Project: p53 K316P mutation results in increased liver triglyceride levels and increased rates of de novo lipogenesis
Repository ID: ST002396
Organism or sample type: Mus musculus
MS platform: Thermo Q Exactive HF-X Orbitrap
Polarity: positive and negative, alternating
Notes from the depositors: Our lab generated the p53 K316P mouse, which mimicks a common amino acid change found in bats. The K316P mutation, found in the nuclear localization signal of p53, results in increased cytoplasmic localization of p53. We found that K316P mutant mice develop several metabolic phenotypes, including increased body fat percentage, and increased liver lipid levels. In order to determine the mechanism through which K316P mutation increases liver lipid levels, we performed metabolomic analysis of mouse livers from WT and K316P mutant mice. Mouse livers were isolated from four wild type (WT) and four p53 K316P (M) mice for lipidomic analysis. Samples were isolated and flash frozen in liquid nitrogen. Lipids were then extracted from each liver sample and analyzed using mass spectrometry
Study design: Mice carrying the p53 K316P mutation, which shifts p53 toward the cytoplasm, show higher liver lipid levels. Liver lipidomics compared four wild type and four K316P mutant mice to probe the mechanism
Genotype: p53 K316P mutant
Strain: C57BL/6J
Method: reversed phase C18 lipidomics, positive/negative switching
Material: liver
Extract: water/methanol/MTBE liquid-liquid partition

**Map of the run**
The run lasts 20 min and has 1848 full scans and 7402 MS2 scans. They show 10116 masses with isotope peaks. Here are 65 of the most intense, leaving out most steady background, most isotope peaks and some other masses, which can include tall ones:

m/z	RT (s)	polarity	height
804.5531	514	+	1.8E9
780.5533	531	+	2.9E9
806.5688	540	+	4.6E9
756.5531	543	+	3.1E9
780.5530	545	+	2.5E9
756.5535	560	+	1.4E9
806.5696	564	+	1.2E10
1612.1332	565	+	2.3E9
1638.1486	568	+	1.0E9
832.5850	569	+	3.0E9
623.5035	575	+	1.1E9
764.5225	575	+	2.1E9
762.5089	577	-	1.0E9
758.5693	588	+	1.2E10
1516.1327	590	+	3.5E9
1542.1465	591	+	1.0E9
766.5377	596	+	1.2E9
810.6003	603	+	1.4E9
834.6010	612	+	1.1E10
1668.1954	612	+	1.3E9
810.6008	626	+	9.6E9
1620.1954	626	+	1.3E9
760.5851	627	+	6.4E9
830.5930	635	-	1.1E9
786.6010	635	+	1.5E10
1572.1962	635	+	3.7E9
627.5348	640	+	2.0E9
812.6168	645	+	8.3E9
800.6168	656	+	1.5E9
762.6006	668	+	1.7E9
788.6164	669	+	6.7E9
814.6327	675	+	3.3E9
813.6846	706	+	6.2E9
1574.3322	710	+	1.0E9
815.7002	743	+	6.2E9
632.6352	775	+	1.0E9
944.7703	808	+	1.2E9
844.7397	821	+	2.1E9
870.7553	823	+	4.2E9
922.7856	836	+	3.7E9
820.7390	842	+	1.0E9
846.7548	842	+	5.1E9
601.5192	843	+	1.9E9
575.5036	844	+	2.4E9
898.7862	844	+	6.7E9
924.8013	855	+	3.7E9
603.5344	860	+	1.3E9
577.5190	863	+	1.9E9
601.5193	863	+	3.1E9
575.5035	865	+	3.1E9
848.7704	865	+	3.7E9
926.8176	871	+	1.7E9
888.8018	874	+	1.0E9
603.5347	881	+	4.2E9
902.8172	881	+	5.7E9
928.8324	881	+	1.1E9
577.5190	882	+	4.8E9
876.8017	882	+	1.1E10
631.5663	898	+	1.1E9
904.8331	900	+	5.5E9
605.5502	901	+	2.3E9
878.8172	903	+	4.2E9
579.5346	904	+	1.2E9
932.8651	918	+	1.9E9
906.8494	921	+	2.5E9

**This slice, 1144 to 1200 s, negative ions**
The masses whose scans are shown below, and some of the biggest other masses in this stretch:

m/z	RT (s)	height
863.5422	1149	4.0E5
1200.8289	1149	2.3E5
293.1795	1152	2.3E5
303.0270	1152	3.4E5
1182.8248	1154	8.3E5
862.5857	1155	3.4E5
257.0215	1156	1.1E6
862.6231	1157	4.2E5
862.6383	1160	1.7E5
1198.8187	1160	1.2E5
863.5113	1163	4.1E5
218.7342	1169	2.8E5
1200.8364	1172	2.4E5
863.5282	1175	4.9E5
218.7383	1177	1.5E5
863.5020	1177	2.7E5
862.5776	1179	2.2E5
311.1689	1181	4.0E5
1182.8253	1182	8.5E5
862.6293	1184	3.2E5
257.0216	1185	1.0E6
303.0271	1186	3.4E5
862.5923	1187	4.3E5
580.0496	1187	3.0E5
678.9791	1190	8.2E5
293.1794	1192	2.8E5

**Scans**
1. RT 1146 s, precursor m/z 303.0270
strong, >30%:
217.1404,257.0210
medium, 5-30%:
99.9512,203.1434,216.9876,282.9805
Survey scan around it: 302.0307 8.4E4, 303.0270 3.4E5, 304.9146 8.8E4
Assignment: Likely inorganic or metal-containing ion. A better scan would help confirm this. Estimated probability 0.78.

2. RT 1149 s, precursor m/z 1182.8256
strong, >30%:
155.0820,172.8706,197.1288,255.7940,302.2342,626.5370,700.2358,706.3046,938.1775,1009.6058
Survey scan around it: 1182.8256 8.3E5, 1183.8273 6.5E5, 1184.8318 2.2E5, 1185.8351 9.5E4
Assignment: Best ion formula, uncertain: C62H108N11O11-. This ion alone may not settle the call. Estimated probability 0.72.
Assigned peaks: 155.0820 C5H9N5O-•; 197.1288 C8H15N5O-•; 302.2342 C16H32NO4-; 706.3046 C29H42N10O11-•

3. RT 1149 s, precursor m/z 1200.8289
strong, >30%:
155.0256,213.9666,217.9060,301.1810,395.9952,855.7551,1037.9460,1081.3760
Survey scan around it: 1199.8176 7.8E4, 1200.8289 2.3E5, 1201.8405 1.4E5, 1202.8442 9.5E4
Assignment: Best ion formula, uncertain: C62H110N11O12-. A better scan would help confirm this. Some main peaks are unassigned, so the spectrum may be mixed.

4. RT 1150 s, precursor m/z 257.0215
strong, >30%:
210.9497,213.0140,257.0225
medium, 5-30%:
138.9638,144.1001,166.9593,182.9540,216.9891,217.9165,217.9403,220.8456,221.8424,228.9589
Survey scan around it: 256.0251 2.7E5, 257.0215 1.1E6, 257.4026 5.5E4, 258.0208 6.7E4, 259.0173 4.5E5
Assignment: Probably not a sample metabolite as such: nickel adduct ion, NiC6H16N2O3Cl-. Estimated probability 0.73.

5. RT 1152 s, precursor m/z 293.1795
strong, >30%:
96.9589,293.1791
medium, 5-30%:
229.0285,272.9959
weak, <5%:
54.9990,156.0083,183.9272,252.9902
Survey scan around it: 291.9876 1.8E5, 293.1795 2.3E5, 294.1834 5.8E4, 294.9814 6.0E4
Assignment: C14H29O4S-; most likely C14H30O4S as [M-H]-. No structure assigned.

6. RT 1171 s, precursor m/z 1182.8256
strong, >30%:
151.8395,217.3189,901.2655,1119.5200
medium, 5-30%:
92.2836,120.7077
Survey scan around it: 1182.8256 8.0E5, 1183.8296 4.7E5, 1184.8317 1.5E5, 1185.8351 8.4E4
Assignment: Best ion formula, uncertain: C62H108N11O11-. This ion alone may not settle the call. Some main peaks are unassigned, so the spectrum may be mixed.

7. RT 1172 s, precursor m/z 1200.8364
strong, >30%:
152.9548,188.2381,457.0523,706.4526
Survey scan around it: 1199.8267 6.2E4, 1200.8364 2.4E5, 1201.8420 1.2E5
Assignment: Tentatively CC=CCC(C)C(O)C1C(=O)NC(CC)C(=O)N(C)CC(=O)N(C)C(C(C)CC)C(=O)NC(C(C)C)C(=O)N(C)C(CC(C)C)C(=O)NC(C)C(=O)NC(C)C(=O)N(C)C(CC(C)C)C(=O)N(C)C(CC(C)C)C(=O)N(C)C(C(C)C)C(=O)N1C or a related isomer (C62H111N11O12, [M-H]-). Estimated probability 0.51.

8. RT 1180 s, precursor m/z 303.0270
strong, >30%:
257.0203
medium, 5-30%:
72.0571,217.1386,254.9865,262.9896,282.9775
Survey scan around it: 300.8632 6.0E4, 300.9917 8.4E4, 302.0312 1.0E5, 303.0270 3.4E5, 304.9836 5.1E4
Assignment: Likely inorganic or metal-containing ion. A better scan would help confirm this. Estimated probability 0.78.

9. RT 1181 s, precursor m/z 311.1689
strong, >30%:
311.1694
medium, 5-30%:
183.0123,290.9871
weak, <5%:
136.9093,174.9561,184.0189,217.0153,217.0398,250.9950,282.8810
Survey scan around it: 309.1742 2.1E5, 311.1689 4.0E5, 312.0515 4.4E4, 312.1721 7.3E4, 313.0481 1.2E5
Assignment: C17H27O3S-; most likely C17H28O3S as [M-H]-. No structure assigned.

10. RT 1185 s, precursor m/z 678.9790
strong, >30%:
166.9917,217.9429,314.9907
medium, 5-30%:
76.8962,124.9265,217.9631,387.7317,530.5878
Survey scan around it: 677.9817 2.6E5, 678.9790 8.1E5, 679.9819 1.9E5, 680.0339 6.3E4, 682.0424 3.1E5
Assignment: Likely inorganic or metal-containing ion. Estimated probability 0.65.

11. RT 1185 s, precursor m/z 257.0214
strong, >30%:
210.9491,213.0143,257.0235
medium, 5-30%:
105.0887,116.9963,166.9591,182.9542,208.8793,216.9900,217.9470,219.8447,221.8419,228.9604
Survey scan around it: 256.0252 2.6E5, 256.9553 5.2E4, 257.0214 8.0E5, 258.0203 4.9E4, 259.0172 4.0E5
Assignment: Probably not a sample metabolite as such: nickel adduct ion, NiC6H16N2O3Cl-. Estimated probability 0.73.

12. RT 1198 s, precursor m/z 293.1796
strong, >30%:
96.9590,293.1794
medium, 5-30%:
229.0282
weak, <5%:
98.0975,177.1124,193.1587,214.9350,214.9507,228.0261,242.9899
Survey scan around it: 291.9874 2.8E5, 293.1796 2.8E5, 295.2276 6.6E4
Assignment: C14H29O4S-; most likely C14H30O4S as [M-H]-. No structure assigned.

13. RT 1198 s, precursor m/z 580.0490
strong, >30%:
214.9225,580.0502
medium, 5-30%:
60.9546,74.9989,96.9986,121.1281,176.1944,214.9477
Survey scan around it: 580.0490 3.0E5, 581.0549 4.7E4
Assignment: Likely inorganic or metal-containing ion. A better scan would help confirm this. Estimated probability 0.78.

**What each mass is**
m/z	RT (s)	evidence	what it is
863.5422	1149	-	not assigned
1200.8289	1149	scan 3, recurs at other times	tentatively C62H110N11O12- (the spectrum may be mixed) (perhaps background, or a peak's tail)
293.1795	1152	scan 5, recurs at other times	probably C14H30O4S [M-H]- (perhaps background, or a peak's tail)
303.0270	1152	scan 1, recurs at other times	probably an inorganic or metal-containing ion (perhaps background, or a peak's tail)
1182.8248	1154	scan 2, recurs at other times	tentatively C62H108N11O11- (perhaps background, or a peak's tail)
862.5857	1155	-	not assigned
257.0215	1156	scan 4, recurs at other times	probably a nickel adduct ion (perhaps background, or a peak's tail)
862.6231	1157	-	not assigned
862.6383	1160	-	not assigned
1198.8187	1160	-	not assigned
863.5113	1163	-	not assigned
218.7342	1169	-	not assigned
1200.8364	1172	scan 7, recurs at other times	tentatively CC=CCC(C)C(O)C1C(=O)NC(CC)C(=O)N(C)CC(=O)N(C)C(C(C)CC)C(=O)NC(C(C)C)C(=O)N(C)C(CC(C)C)C(=O)NC(C)C(=O)NC(C)C(=O)N(C)C(CC(C)C)C(=O)N(C)C(CC(C)C)C(=O)N(C)C(C(C)C)C(=O)N1C or an isomer, C62H111N11O12 [M-H]- (perhaps background, or a peak's tail)
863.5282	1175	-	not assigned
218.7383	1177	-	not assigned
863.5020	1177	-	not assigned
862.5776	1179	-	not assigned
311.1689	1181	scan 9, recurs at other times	probably C17H28O3S [M-H]- (perhaps background, or a peak's tail)
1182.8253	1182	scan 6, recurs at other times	tentatively C62H108N11O11- (the spectrum may be mixed) (perhaps background, or a peak's tail)
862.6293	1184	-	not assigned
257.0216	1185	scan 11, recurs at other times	probably a nickel adduct ion (perhaps background, or a peak's tail)
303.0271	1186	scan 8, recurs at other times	probably an inorganic or metal-containing ion (perhaps background, or a peak's tail)
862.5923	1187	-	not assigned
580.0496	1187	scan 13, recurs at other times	probably an inorganic or metal-containing ion (perhaps background, or a peak's tail)
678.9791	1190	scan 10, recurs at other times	probably an inorganic or metal-containing ion (perhaps background, or a peak's tail)
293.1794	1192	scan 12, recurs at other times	probably C14H30O4S [M-H]- (perhaps background, or a peak's tail)